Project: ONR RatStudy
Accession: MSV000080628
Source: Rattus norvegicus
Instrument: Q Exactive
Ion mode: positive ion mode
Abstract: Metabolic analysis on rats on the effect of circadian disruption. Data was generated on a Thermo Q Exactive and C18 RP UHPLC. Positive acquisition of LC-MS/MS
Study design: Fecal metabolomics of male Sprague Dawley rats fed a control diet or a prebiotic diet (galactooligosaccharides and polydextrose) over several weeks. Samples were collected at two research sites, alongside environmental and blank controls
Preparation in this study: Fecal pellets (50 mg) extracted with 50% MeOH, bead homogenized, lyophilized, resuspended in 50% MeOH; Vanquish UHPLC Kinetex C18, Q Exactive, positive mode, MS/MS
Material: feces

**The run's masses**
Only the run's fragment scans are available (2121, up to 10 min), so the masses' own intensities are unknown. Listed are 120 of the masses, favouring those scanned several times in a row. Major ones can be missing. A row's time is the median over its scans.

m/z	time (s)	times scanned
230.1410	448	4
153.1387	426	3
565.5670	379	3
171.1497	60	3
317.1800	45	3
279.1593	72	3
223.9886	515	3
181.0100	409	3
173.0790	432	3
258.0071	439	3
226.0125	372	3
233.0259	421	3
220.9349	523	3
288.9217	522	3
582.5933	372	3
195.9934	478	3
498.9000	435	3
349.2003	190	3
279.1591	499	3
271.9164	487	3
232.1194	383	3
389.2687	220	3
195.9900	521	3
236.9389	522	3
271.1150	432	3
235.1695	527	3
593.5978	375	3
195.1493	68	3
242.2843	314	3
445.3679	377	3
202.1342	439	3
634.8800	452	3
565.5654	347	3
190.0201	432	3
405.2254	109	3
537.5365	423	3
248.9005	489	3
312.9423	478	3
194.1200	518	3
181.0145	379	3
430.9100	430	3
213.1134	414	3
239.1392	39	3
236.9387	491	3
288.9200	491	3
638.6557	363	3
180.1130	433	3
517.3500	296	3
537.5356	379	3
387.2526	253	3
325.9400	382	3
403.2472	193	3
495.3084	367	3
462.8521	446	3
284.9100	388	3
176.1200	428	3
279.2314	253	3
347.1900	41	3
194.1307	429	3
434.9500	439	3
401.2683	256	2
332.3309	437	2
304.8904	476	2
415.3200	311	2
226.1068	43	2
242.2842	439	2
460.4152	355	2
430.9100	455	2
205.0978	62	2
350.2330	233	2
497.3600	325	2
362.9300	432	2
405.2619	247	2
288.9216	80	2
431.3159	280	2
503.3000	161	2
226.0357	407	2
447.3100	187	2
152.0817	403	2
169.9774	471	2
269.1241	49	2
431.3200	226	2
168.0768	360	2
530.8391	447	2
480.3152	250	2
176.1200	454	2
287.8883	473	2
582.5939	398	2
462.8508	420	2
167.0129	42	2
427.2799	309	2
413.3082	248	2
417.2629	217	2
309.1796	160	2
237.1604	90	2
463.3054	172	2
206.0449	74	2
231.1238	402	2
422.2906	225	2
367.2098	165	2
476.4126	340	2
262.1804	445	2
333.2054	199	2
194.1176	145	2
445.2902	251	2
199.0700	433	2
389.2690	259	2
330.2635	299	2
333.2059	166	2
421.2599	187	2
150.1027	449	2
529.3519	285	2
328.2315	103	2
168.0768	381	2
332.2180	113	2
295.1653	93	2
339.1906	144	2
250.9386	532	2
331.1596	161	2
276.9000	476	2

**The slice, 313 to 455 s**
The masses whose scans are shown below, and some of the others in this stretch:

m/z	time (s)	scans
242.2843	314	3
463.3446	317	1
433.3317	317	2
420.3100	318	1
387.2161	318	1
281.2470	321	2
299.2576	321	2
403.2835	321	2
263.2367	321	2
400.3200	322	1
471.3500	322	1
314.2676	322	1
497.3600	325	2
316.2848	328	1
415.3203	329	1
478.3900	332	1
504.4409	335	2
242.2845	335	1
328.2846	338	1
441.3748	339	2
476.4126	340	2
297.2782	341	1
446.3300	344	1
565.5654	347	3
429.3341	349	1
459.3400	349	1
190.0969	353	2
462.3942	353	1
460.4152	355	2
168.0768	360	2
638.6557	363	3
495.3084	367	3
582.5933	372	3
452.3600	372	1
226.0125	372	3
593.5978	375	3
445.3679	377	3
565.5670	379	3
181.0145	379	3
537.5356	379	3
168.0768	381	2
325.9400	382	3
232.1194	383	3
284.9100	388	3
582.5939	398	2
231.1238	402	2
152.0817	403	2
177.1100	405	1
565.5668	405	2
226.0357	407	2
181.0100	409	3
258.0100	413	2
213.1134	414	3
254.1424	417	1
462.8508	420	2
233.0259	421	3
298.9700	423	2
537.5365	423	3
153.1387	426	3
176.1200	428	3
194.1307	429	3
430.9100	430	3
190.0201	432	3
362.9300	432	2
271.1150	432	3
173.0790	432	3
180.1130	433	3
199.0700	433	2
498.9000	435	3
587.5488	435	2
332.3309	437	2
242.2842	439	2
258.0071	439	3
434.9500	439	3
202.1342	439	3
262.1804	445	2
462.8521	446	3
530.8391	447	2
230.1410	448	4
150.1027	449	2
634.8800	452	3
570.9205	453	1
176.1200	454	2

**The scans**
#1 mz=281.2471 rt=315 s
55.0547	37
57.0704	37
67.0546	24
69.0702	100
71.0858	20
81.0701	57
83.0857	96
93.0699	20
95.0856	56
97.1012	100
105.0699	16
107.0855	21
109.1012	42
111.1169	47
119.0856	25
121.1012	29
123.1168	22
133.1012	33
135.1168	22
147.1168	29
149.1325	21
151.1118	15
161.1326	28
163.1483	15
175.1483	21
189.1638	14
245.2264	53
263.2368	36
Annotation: Ion formula C18H33O2+; adduct and structure open. Estimated probability 1.00. Likely class: Fatty Acyls.
Peaks: 55.0547: C4H7+; 57.0704: C4H9+; 67.0546: C5H7+; 69.0702: C5H9+; 71.0858: C5H11+; 81.0701: C6H9+; 83.0857: C6H11+; 93.0699: C7H9+; 95.0856: C7H11+; 97.1012: C7H13+; 105.0699: C8H9+; 107.0855: C8H11+; 109.1012: C8H13+; 111.1169: C8H15+; 119.0856: C9H11+; 121.1012: C9H13+; 123.1168: C9H15+; 133.1012: C10H13+; 135.1168: C10H15+; 147.1168: C11H15+; 149.1325: C11H17+; 151.1118: C10H15O+; 163.1483: C12H19+; 245.2264: C18H29+ (loss of 2 H2O); 263.2368: C18H31O+ (loss of H2O)

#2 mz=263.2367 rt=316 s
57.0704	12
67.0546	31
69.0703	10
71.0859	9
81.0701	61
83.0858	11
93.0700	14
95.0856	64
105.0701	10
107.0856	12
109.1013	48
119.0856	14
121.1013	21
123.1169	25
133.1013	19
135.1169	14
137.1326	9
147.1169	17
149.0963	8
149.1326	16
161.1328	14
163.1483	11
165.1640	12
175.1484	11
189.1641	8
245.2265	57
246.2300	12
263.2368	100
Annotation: Ion formula C18H31O+; adduct and structure open. Estimated probability 1.00. Likely class: Fatty Acyls.
Peaks: 57.0704: C4H9+; 67.0546: C5H7+; 69.0703: C5H9+; 71.0859: C5H11+; 81.0701: C6H9+; 83.0858: C6H11+; 93.0700: C7H9+; 95.0856: C7H11+; 105.0701: C8H9+; 107.0856: C8H11+; 109.1013: C8H13+; 119.0856: C9H11+; 121.1013: C9H13+; 123.1169: C9H15+; 133.1013: C10H13+; 135.1169: C10H15+; 137.1326: C10H17+; 147.1169: C11H15+; 149.0963: C10H13O+; 149.1326: C11H17+; 161.1328: C12H17+; 163.1483: C12H19+; 165.1640: C12H21+ (loss of C6H10O); 175.1484: C13H19+ (loss of C5H12O); 189.1641: C14H21+ (loss of C4H10O); 245.2265: C18H29+ (loss of H2O); 263.2368: C18H31O+ (precursor)

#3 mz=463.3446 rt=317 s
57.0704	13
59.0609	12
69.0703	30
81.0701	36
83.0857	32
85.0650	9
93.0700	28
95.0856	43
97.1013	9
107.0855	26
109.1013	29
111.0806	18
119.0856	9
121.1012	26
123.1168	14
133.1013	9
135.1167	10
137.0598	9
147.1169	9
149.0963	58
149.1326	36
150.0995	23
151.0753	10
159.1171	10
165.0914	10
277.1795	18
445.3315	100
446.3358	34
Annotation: Ion formula C28H47O5+; adduct and structure open. Estimated probability 1.00.
Peaks: 57.0704: C4H9+; 69.0703: C5H9+; 81.0701: C6H9+; 83.0857: C6H11+; 85.0650: C5H9O+; 93.0700: C7H9+; 95.0856: C7H11+; 97.1013: C7H13+; 107.0855: C8H11+; 109.1013: C8H13+; 111.0806: C7H11O+; 119.0856: C9H11+; 121.1012: C9H13+; 123.1168: C9H15+; 133.1013: C10H13+; 135.1167: C10H15+; 137.0598: C8H9O2+; 147.1169: C11H15+; 149.0963: C10H13O+; 149.1326: C11H17+; 151.0753: C9H11O2+; 159.1171: C12H15+; 165.0914: C10H13O2+; 277.1795: C17H25O3+; 445.3315: C28H45O4+ (loss of H2O)

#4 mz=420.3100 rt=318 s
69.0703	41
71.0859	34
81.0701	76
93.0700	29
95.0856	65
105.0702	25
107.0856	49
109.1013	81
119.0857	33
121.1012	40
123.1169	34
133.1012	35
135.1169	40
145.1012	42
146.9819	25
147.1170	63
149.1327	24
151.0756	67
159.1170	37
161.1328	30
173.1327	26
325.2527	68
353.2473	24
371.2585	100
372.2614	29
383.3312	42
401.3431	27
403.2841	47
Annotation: Ion formula C25H42NO4+; adduct and structure open. Estimated probability 0.92.
Peaks: 69.0703: C5H9+; 71.0859: C5H11+; 81.0701: C6H9+; 93.0700: C7H9+; 95.0856: C7H11+; 105.0702: C8H9+; 107.0856: C8H11+; 109.1013: C8H13+; 119.0857: C9H11+; 121.1012: C9H13+; 123.1169: C9H15+; 133.1012: C10H13+; 135.1169: C10H15+; 145.1012: C11H13+; 147.1170: C11H15+; 149.1327: C11H17+; 151.0756: C9H11O2+; 159.1170: C12H15+; 161.1328: C12H17+; 173.1327: C13H17+; 325.2527: C23H33O+; 353.2473: C24H33O2+; 371.2585: C24H35O3+; 403.2841: C25H39O4+ (loss of NH3)

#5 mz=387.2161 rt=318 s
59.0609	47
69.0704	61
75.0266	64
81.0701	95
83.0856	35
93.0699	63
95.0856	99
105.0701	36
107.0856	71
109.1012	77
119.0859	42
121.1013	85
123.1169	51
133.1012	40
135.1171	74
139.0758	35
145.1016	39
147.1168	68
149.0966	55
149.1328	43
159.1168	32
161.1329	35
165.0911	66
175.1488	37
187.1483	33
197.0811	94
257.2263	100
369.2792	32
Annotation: Tentative composition C23H31O5+. Estimated probability 0.56.
Peaks: 69.0704: C5H9+; 81.0701: C6H9+; 83.0856: C6H11+; 93.0699: C7H9+; 95.0856: C7H11+; 105.0701: C8H9+; 107.0856: C8H11+; 109.1012: C8H13+; 119.0859: C9H11+; 121.1013: C9H13+; 123.1169: C9H15+; 133.1012: C10H13+; 135.1171: C10H15+; 139.0758: C8H11O2+; 145.1016: C11H13+; 147.1168: C11H15+; 149.0966: C10H13O+; 149.1328: C11H17+; 159.1168: C12H15+; 161.1329: C12H17+; 165.0911: C10H13O2+; 175.1488: C13H19+; 187.1483: C14H19+; 197.0811: C10H13O4+; 257.2263: C19H29+

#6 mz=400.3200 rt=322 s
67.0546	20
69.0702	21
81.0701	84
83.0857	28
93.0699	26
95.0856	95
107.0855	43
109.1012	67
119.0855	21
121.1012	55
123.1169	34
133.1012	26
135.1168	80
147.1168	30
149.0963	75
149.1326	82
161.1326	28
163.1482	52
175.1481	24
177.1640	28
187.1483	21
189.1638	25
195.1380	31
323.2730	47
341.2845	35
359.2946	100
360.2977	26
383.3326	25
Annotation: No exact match. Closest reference: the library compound, CC(CCC(=O)O)C1CCC2C3CCC4CC(NCC(=O)O)CCC4(C)C3CCC12C ([M+H]+ 434.3265), shifted by -34.0055 (-H2O2). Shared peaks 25, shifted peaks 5. Ion C26H42NO2+, neutral C26H41NO2. The formula is firmer than the structure.
Peaks: 81.0701: C6H9+; 83.0857: C6H11+; 93.0699: C7H9+; 95.0856: C7H11+; 107.0855: C8H11+; 109.1012: C8H13+; 119.0855: C9H11+; 121.1012: C9H13+; 123.1169: C9H15+; 133.1012: C10H13+; 135.1168: C10H15+; 147.1168: C11H15+; 149.1326: C11H17+; 161.1326: C12H17+; 163.1482: C12H19+; 175.1481: C13H19+; 177.1640: C13H21+; 187.1483: C14H19+; 189.1638: C14H21+; 195.1380: C12H19O2+; 323.2730: C24H35+ (loss of C2H7NO2); 341.2845: C24H37O+ (loss of C2H5NO); 359.2946: C24H39O2+ (loss of C2H3N)

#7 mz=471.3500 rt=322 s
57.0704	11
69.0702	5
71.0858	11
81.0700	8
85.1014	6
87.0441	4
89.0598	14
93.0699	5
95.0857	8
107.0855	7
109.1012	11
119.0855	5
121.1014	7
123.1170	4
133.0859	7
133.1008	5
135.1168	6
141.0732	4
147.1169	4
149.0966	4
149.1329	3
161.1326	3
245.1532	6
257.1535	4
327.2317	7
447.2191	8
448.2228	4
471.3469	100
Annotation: Ion formula C30H47O4+; adduct and structure open. Estimated probability 1.00.
Possible structures for C30H46O4 [M+H]+ (probability): enoxolone, CC1(C(=O)O)CCC2(C)CCC3(C)C(=CC(=O)C4C5(C)CCC(O)C(C)(C)C5CCC43C)C2C1: 0.11; Koetjapic acid, C=C(C)C1CCC2(C)C(CC=C3C4CC(C)(C(=O)O)CCC4(C)CCC32C)C1(C)CCC(=O)O: 0.09; C=C(C)C1CCC2(C(=O)O)CCC3(C)C(CCC4C(C)(CCC(=O)O)C(C(=C)C)CCC43C)C12: 0.06; other: 0.74
Peaks: 57.0704: C4H9+; 69.0702: C5H9+; 71.0858: C5H11+; 81.0700: C6H9+; 85.1014: C6H13+; 87.0441: C4H7O2+; 93.0699: C7H9+; 95.0857: C7H11+; 107.0855: C8H11+; 109.1012: C8H13+; 119.0855: C9H11+; 121.1014: C9H13+; 123.1170: C9H15+; 133.1008: C10H13+; 135.1168: C10H15+; 147.1169: C11H15+; 149.0966: C10H13O+; 149.1329: C11H17+; 161.1326: C12H17+; 245.1532: C16H21O2+; 257.1535: C17H21O2+; 327.2317: C22H31O2+; 471.3469: C30H47O4+ (precursor)

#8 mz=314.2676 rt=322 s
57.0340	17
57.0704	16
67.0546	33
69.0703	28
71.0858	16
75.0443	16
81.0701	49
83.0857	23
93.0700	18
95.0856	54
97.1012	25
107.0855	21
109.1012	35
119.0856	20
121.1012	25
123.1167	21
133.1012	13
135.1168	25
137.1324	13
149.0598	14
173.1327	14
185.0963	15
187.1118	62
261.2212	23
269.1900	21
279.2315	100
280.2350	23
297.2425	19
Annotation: C18H36NO3+; most likely C18H32O3 as [M+NH4]+. No structure assigned. Estimated probability 0.93.
Peaks: 57.0340: C3H5O+; 57.0704: C4H9+; 67.0546: C5H7+; 69.0703: C5H9+; 71.0858: C5H11+; 75.0443: C3H7O2+; 81.0701: C6H9+; 83.0857: C6H11+; 93.0700: C7H9+; 95.0856: C7H11+; 97.1012: C7H13+; 107.0855: C8H11+; 109.1012: C8H13+; 119.0856: C9H11+; 121.1012: C9H13+; 123.1167: C9H15+; 133.1012: C10H13+; 135.1168: C10H15+; 137.1324: C10H17+; 261.2212: C18H29O+ (loss of 2 H2O + NH3); 279.2315: C18H31O2+ (loss of H2O + NH3); 297.2425: C18H33O3+ (loss of NH3)

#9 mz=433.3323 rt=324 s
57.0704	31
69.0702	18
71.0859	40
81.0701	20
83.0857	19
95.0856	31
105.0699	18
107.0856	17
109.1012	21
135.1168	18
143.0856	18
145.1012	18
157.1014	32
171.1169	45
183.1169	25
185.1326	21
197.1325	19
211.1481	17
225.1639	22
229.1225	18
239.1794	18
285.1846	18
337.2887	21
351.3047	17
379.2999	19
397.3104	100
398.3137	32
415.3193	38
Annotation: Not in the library, but it fragments like cholestan-6-oxo-3,5-diol (LMST01010126) (CC(C)CCCC(C)C1CCC2C3CC(=O)C4(O)CC(O)CCC4(C)C3CCC12C) offset by +13.9793 = +O -H2. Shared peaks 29, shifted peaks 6. Formula C27H44O4, [M+H]+. The scaffold is a hypothesis.
Peaks: 57.0704: C4H9+; 69.0702: C5H9+; 71.0859: C5H11+; 81.0701: C6H9+; 83.0857: C6H11+; 95.0856: C7H11+; 105.0699: C8H9+; 107.0856: C8H11+; 109.1012: C8H13+; 135.1168: C10H15+; 143.0856: C11H11+; 145.1012: C11H13+; 157.1014: C12H13+; 171.1169: C13H15+; 185.1326: C14H17+; 197.1325: C15H17+; 211.1481: C16H19+; 379.2999: C27H39O+ (loss of 3 H2O); 397.3104: C27H41O2+ (loss of 2 H2O); 415.3193: C27H43O3+ (loss of H2O)

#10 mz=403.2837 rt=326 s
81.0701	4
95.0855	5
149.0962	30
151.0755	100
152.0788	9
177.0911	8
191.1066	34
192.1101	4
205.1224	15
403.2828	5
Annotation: Ion formula C25H39O4+; adduct and structure open. Estimated probability 1.00. Likely class: Prenol lipids.
Peaks: 81.0701: C6H9+; 95.0855: C7H11+; 149.0962: C10H13O+; 151.0755: C9H11O2+; 177.0911: C11H13O2+; 191.1066: C12H15O2+; 205.1224: C13H17O2+; 403.2828: C25H39O4+ (precursor)

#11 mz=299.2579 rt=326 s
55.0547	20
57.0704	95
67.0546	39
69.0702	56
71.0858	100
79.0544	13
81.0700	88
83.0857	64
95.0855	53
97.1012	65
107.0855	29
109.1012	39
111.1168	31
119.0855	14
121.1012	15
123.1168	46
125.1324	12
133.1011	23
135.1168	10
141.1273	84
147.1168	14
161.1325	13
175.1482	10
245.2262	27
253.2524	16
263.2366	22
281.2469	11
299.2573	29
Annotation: Ion formula C18H35O3+; adduct and structure open. Estimated probability 1.00.
Peaks: 55.0547: C4H7+; 57.0704: C4H9+; 67.0546: C5H7+; 69.0702: C5H9+; 71.0858: C5H11+; 79.0544: C6H7+; 81.0700: C6H9+; 83.0857: C6H11+; 95.0855: C7H11+; 97.1012: C7H13+; 107.0855: C8H11+; 109.1012: C8H13+; 111.1168: C8H15+; 119.0855: C9H11+; 121.1012: C9H13+; 123.1168: C9H15+; 125.1324: C9H17+; 133.1011: C10H13+; 135.1168: C10H15+; 141.1273: C9H17O+; 147.1168: C11H15+; 161.1325: C12H17+; 245.2262: C18H29+ (loss of 3 H2O); 253.2524: C17H33O+ (loss of CH2O2); 263.2366: C18H31O+ (loss of 2 H2O); 281.2469: C18H33O2+ (loss of H2O); 299.2573: C18H35O3+ (precursor)

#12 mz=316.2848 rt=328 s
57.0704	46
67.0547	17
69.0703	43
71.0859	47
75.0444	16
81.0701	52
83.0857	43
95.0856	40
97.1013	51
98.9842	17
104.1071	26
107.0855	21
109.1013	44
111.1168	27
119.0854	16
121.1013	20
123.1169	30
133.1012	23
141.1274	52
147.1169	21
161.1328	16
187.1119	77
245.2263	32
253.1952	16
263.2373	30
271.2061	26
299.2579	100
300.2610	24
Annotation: Ion formula C18H38NO3+; adduct and structure open. Estimated probability 1.00.
Peaks: 57.0704: C4H9+; 67.0547: C5H7+; 69.0703: C5H9+; 71.0859: C5H11+; 75.0444: C3H7O2+; 81.0701: C6H9+; 83.0857: C6H11+; 95.0856: C7H11+; 97.1013: C7H13+; 107.0855: C8H11+; 109.1013: C8H13+; 111.1168: C8H15+; 119.0854: C9H11+; 121.1013: C9H13+; 123.1169: C9H15+; 133.1012: C10H13+; 141.1274: C9H17O+; 147.1169: C11H15+; 161.1328: C12H17+; 245.2263: C18H29+; 263.2373: C18H31O+ (loss of 2 H2O + NH3); 299.2579: C18H35O3+ (loss of NH3)

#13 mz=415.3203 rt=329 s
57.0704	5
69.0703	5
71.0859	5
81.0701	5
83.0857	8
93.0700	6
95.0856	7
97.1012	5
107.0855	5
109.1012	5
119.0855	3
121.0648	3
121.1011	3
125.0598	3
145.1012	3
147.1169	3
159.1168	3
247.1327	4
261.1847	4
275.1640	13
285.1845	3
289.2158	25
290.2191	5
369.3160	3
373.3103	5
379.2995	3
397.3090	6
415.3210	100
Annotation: Ion formula C27H43O3+; adduct and structure open. Estimated probability 0.99.
Peaks: 57.0704: C4H9+; 69.0703: C5H9+; 71.0859: C5H11+; 81.0701: C6H9+; 83.0857: C6H11+; 93.0700: C7H9+; 95.0856: C7H11+; 97.1012: C7H13+; 107.0855: C8H11+; 109.1012: C8H13+; 119.0855: C9H11+; 121.0648: C8H9O+; 121.1011: C9H13+; 125.0598: C7H9O2+; 145.1012: C11H13+; 147.1169: C11H15+; 159.1168: C12H15+; 247.1327: C15H19O3+; 261.1847: C17H25O2+; 275.1640: C17H23O3+; 285.1845: C19H25O2+; 289.2158: C19H29O2+; 369.3160: C26H41O+ (loss of CH2O2); 373.3103: C25H41O2+ (loss of C2H2O); 379.2995: C27H39O+ (loss of 2 H2O); 397.3090: C27H41O2+ (loss of H2O); 415.3210: C27H43O3+ (precursor)

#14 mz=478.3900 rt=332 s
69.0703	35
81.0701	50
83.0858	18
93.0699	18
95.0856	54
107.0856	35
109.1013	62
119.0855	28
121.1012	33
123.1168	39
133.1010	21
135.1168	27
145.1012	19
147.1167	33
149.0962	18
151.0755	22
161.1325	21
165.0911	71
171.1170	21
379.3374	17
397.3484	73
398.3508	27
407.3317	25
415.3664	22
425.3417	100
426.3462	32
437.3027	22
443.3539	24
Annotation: Ion formula C29H52NO4+; adduct and structure open. Estimated probability 0.99.
Peaks: 69.0703: C5H9+; 81.0701: C6H9+; 83.0858: C6H11+; 93.0699: C7H9+; 95.0856: C7H11+; 107.0856: C8H11+; 109.1013: C8H13+; 119.0855: C9H11+; 121.1012: C9H13+; 123.1168: C9H15+; 133.1010: C10H13+; 135.1168: C10H15+; 145.1012: C11H13+; 147.1167: C11H15+; 149.0962: C10H13O+; 151.0755: C9H11O2+; 161.1325: C12H17+; 165.0911: C10H13O2+; 171.1170: C13H15+; 379.3374: C28H43+; 397.3484: C28H45O+; 407.3317: C29H43O+; 425.3417: C29H45O2+ (loss of 2 H2O + NH3); 443.3539: C29H47O3+ (loss of H2O + NH3)

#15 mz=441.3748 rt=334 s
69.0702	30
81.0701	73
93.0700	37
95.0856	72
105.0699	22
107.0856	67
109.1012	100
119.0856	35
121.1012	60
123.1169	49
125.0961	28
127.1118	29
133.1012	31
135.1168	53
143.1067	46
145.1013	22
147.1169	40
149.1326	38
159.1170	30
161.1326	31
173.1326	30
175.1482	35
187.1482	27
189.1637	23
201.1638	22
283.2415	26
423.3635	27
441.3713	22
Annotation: C30H49O2+; most likely C30H48O2 as [M+H]+. No structure assigned. Estimated probability 0.82.
Possible structures for C30H48O2 [M+H]+ (probability): allobetulone, CC1(C)CCC23CCC4(C)C(CCC5C6(C)CCC(=O)C(C)(C)C6CCC54C)C2C1OC3: 0.08; Canophyllal, CC1C(=O)CCC2C1(C)CCC1C2(C)CCC2(C)C3CC(C)(C)CCC3(C=O)CCC12C: 0.06; other: 0.86
Peaks: 69.0702: C5H9+; 81.0701: C6H9+; 93.0700: C7H9+; 95.0856: C7H11+; 105.0699: C8H9+; 107.0856: C8H11+; 109.1012: C8H13+; 119.0856: C9H11+; 121.1012: C9H13+; 123.1169: C9H15+; 125.0961: C8H13O+; 127.1118: C8H15O+; 133.1012: C10H13+; 135.1168: C10H15+; 143.1067: C8H15O2+; 145.1013: C11H13+; 147.1169: C11H15+; 149.1326: C11H17+; 159.1170: C12H15+; 161.1326: C12H17+; 173.1326: C13H17+; 175.1482: C13H19+; 187.1482: C14H19+; 189.1637: C14H21+; 201.1638: C15H21+; 283.2415: C21H31+; 423.3635: C30H47O+ (loss of H2O); 441.3713: C30H49O2+ (precursor)

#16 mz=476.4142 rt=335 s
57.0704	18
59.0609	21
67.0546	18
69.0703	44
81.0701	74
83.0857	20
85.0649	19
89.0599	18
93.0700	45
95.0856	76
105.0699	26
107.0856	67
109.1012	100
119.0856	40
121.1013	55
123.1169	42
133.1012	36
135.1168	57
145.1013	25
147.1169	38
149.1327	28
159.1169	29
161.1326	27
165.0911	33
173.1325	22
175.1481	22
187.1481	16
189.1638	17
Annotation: C30H54NO3+; most likely C30H50O3 as [M+NH4]+. No structure assigned. Estimated probability 0.94.
Peaks: 57.0704: C4H9+; 67.0546: C5H7+; 69.0703: C5H9+; 81.0701: C6H9+; 83.0857: C6H11+; 85.0649: C5H9O+; 93.0700: C7H9+; 95.0856: C7H11+; 105.0699: C8H9+; 107.0856: C8H11+; 109.1012: C8H13+; 119.0856: C9H11+; 121.1013: C9H13+; 123.1169: C9H15+; 133.1012: C10H13+; 135.1168: C10H15+; 145.1013: C11H13+; 147.1169: C11H15+; 149.1327: C11H17+; 159.1169: C12H15+; 161.1326: C12H17+; 165.0911: C10H13O2+; 173.1325: C13H17+; 175.1481: C13H19+; 187.1481: C14H19+; 189.1638: C14H21+

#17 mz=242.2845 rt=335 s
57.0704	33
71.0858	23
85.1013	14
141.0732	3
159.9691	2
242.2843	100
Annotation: Ion formula C16H36N+; adduct and structure open. Estimated probability 1.00.
Peaks: 57.0704: C4H9+; 71.0858: C5H11+; 85.1013: C6H13+; 242.2843: C16H36N+ (precursor)

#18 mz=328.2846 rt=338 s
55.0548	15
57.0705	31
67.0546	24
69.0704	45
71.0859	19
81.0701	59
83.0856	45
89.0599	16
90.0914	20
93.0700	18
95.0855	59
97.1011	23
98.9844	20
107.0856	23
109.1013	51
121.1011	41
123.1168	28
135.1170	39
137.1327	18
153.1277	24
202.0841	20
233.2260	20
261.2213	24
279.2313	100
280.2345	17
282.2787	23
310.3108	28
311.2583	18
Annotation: Ion formula C19H38NO3+; adduct and structure open. Estimated probability 1.00.
Peaks: 55.0548: C4H7+; 57.0705: C4H9+; 67.0546: C5H7+; 69.0704: C5H9+; 71.0859: C5H11+; 81.0701: C6H9+; 83.0856: C6H11+; 93.0700: C7H9+; 95.0855: C7H11+; 97.1011: C7H13+; 107.0856: C8H11+; 109.1013: C8H13+; 121.1011: C9H13+; 123.1168: C9H15+; 135.1170: C10H15+; 137.1327: C10H17+; 153.1277: C10H17O+; 233.2260: C17H29+; 261.2213: C18H29O+; 279.2313: C18H31O2+; 282.2787: C18H36NO+ (loss of CH2O2); 311.2583: C19H35O3+ (loss of NH3)

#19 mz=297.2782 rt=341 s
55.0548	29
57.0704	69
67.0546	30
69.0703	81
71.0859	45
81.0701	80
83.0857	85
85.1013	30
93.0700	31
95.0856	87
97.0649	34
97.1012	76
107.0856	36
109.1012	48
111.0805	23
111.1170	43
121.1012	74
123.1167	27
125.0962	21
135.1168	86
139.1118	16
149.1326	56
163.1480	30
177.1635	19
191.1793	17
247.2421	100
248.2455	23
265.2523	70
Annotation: Ion formula C19H37O2+; adduct and structure open. Estimated probability 1.00.
Peaks: 55.0548: C4H7+; 57.0704: C4H9+; 67.0546: C5H7+; 69.0703: C5H9+; 71.0859: C5H11+; 81.0701: C6H9+; 83.0857: C6H11+; 85.1013: C6H13+; 93.0700: C7H9+; 95.0856: C7H11+; 97.0649: C6H9O+; 97.1012: C7H13+; 107.0856: C8H11+; 109.1012: C8H13+; 111.0805: C7H11O+; 111.1170: C8H15+; 121.1012: C9H13+; 123.1167: C9H15+; 125.0962: C8H13O+; 135.1168: C10H15+; 139.1118: C9H15O+; 149.1326: C11H17+; 163.1480: C12H19+; 247.2421: C18H31+; 265.2523: C18H33O+ (loss of CH4O)

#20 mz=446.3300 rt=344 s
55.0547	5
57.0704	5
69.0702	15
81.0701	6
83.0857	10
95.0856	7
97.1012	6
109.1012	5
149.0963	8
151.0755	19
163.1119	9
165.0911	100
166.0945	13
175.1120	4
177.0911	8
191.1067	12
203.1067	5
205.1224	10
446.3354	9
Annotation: Best formula C24H47NO4S as [M+H]+; not identified further.
Peaks: 55.0547: C4H7+; 57.0704: C4H9+; 69.0702: C5H9+; 81.0701: C6H9+; 83.0857: C6H11+; 95.0856: C7H11+; 97.1012: C7H13+; 109.1012: C8H13+; 149.0963: C10H13O+; 151.0755: C9H11O2+; 163.1119: C11H15O+; 165.0911: C10H13O2+; 175.1120: C12H15O+; 177.0911: C11H13O2+; 191.1067: C12H15O2+; 203.1067: C13H15O2+; 205.1224: C13H17O2+; 446.3354: C24H48NO4S+ (precursor)

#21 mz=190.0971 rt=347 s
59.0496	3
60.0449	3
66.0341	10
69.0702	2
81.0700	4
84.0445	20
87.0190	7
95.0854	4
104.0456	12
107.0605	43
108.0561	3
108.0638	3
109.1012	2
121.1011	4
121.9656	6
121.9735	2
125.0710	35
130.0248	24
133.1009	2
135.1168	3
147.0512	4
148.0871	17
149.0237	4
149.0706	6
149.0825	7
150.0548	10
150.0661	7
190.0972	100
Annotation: C10H12N3O+; most likely C10H11N3O as [M+H]+. No structure assigned. Estimated probability 0.91.
Possible structures for C10H11N3O [M+H]+ (probability): Cc1cc(C)n2c(=O)cc(C)nc2n1 (in silico): 0.22; other: 0.78
Peaks: 59.0496: C3H7O+; 60.0449: C2H6NO+; 66.0341: C4H4N+; 69.0702: C5H9+; 81.0700: C6H9+; 84.0445: C4H6NO+; 95.0854: C7H11+ (loss of C3HN3O); 107.0605: C6H7N2+ (loss of C4H5NO); 108.0561: C5H6N3+ (loss of C5H6O); 125.0710: C6H9N2O+ (loss of C4H3N); 148.0871: C8H10N3+ (loss of C2H2O); 149.0706: C8H9N2O+ (loss of C2H3N); 149.0825: C9H11NO+•; 150.0661: C7H8N3O+ (loss of C3H4); 190.0972: C10H12N3O+ (precursor)

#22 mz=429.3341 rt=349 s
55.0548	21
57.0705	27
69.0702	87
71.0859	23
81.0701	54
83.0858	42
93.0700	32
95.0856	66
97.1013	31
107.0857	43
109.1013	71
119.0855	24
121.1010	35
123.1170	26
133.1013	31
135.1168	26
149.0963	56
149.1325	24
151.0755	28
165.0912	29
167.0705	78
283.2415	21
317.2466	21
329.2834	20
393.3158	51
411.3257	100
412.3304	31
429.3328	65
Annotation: Formula C28H44O3, ion [M+H]+. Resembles Ergosterol peroxide (CC(C)C(C)C=CC(C)C1CCC2C1(C)CCC1C23C=CC2(CC(O)CCC12C)OO3) but not peak for peak; possibly an isomer.
Peaks: 55.0548: C4H7+; 57.0705: C4H9+; 69.0702: C5H9+; 81.0701: C6H9+; 83.0858: C6H11+; 93.0700: C7H9+; 95.0856: C7H11+; 97.1013: C7H13+; 107.0857: C8H11+; 109.1013: C8H13+; 119.0855: C9H11+; 121.1010: C9H13+; 123.1170: C9H15+; 133.1013: C10H13+; 135.1168: C10H15+; 149.0963: C10H13O+; 149.1325: C11H17+; 393.3158: C28H41O+ (loss of 2 H2O); 411.3257: C28H43O2+ (loss of H2O); 429.3328: C28H45O3+ (precursor)

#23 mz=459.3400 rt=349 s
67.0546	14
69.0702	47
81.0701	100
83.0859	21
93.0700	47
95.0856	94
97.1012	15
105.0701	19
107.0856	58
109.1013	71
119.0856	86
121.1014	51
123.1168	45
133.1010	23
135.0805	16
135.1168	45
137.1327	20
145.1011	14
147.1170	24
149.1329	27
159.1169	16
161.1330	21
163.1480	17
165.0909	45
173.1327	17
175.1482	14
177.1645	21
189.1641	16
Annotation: Formula only (level 4): C31H42N2O, [M+H]+.
Peaks: 67.0546: C5H7+; 69.0702: C5H9+; 81.0701: C6H9+; 83.0859: C6H11+; 93.0700: C7H9+; 95.0856: C7H11+; 97.1012: C7H13+; 105.0701: C8H9+; 107.0856: C8H11+; 109.1013: C8H13+; 119.0856: C9H11+; 121.1014: C9H13+; 123.1168: C9H15+; 133.1010: C10H13+; 135.0805: C9H11O+; 135.1168: C10H15+; 137.1327: C10H17+; 145.1011: C11H13+; 147.1170: C11H15+; 149.1329: C11H17+; 159.1169: C12H15+; 161.1330: C12H17+; 163.1480: C12H19+; 173.1327: C13H17+; 175.1482: C13H19+; 177.1645: C13H21+; 189.1641: C14H21+

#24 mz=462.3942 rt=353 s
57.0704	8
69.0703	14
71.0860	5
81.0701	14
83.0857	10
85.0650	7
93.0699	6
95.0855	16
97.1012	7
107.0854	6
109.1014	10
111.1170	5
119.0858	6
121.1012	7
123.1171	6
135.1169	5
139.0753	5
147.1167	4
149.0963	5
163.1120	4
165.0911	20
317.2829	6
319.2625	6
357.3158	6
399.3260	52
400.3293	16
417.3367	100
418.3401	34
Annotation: Ion formula C29H52NO3+; adduct and structure open. This ion alone may not settle the call. Estimated probability 0.93.
Peaks: 57.0704: C4H9+; 69.0703: C5H9+; 71.0860: C5H11+; 81.0701: C6H9+; 83.0857: C6H11+; 85.0650: C5H9O+; 93.0699: C7H9+; 95.0855: C7H11+; 97.1012: C7H13+; 107.0854: C8H11+; 109.1014: C8H13+; 111.1170: C8H15+; 119.0858: C9H11+; 121.1012: C9H13+; 123.1171: C9H15+; 135.1169: C10H15+; 139.0753: C8H11O2+; 147.1167: C11H15+; 149.0963: C10H13O+; 163.1120: C11H15O+; 165.0911: C10H13O2+; 317.2829: C22H37O+; 319.2625: C21H35O2+; 357.3158: C25H41O+; 399.3260: C27H43O2+; 417.3367: C27H45O3+ (loss of C2H7N)

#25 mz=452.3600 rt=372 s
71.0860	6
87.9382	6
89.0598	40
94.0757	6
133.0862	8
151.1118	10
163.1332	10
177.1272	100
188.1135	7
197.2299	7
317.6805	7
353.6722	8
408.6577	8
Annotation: Small ions: 163.1332 C8H19O3+, 89.0598 C4H9O2+, 71.0860 C5H11+. Candidate ion formulas, none certain: C23H50NO7+ 0.15. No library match.

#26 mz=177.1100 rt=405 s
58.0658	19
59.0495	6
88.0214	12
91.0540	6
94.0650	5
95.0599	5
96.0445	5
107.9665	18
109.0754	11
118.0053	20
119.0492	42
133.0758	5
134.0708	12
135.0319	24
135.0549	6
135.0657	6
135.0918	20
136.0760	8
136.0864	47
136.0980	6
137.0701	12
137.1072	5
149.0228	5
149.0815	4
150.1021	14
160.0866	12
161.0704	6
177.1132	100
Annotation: Small ions: 95.0599 C5H7N2+, 94.0650 C6H8N+, 58.0658 C3H8N+. Formula: undetermined. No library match.

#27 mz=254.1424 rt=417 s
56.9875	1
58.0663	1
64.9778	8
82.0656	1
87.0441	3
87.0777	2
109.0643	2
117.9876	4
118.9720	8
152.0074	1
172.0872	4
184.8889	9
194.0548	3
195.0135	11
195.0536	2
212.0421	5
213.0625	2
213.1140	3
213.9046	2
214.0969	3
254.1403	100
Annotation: Small ions: 82.0656 C5H8N+, 58.0663 C3H8N+. Formula: undetermined. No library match.

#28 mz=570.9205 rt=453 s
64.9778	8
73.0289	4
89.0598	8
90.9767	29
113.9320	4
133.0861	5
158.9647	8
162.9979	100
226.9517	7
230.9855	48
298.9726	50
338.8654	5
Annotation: Likely inorganic or metal-containing ion. Estimated probability 0.80.

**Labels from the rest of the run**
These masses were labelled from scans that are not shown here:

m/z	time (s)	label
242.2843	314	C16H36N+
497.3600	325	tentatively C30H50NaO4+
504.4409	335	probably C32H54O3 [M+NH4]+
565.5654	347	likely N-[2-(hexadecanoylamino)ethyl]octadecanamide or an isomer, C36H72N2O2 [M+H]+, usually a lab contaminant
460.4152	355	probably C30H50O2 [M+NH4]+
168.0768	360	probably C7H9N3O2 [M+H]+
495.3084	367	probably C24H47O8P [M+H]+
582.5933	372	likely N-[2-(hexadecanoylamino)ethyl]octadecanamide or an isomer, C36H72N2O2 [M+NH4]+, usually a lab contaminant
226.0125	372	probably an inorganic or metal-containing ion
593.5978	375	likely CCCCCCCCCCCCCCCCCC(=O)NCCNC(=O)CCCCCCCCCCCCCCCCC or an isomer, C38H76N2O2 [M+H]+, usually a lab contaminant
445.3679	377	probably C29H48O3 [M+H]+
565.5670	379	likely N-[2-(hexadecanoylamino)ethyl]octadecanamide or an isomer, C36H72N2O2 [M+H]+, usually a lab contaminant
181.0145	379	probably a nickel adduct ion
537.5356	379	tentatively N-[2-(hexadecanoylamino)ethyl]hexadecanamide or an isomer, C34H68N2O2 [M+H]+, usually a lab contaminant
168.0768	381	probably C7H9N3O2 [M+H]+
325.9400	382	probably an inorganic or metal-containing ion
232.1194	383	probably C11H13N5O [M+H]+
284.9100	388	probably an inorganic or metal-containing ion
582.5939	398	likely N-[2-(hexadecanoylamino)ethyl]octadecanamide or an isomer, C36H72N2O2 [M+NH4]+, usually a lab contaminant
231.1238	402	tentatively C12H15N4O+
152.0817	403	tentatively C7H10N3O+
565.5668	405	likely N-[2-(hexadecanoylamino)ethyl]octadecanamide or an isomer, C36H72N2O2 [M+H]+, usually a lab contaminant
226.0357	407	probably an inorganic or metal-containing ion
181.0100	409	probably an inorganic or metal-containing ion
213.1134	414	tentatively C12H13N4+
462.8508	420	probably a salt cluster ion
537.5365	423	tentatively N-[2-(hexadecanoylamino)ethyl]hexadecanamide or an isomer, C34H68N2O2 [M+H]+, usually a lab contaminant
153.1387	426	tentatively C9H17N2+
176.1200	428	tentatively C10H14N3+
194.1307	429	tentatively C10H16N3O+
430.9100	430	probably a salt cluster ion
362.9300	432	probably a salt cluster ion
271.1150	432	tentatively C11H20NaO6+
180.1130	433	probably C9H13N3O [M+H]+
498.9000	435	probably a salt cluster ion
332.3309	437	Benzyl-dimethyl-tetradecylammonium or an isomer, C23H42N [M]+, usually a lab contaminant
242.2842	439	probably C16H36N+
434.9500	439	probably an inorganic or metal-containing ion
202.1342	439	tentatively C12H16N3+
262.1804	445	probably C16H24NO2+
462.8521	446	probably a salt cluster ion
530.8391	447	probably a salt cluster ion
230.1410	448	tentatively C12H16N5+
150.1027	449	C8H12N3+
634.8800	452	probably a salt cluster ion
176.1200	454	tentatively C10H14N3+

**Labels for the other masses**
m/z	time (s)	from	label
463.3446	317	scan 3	C28H47O5+
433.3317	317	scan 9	probably C27H44O4 [M+H]+
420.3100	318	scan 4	C25H42NO4+
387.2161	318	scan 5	tentatively C23H31O5+
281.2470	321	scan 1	C18H33O2+
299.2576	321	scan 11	C18H35O3+
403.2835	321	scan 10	C25H39O4+
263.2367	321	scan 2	C18H31O+
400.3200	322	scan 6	probably C26H41NO2 [M+H]+
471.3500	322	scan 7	C30H47O4+
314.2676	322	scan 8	probably C18H32O3 [M+NH4]+
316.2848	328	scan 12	C18H38NO3+
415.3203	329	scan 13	C27H43O3+
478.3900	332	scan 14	C29H52NO4+
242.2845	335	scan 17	C16H36N+
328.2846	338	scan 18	C19H38NO3+
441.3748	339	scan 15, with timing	probably [M+H-H2O]+ of the molecule that gives 476.4126 (C30H50O3)
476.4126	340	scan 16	probably C30H50O3 [M+NH4]+
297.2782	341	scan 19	C19H37O2+
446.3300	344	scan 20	probably C24H47NO4S [M+H]+
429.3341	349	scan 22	tentatively Ergosterol peroxide or an isomer, C28H44O3 [M+H]+
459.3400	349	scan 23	probably C31H42N2O [M+H]+
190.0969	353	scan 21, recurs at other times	probably C10H11N3O [M+H]+ (perhaps background, or a peak's tail)
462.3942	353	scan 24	probably C29H52NO3+
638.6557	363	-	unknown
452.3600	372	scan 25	unknown
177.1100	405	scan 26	unknown
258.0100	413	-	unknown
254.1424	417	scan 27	unknown
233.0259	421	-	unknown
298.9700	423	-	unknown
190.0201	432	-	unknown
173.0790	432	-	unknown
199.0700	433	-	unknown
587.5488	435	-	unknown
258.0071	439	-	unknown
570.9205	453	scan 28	probably an inorganic or metal-containing ion

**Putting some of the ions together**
- At 340 s, 2 masses probably come from one molecule, C30H50O3: 476.4126 [M+NH4]+ and 441.3748 [M+H-H2O]+.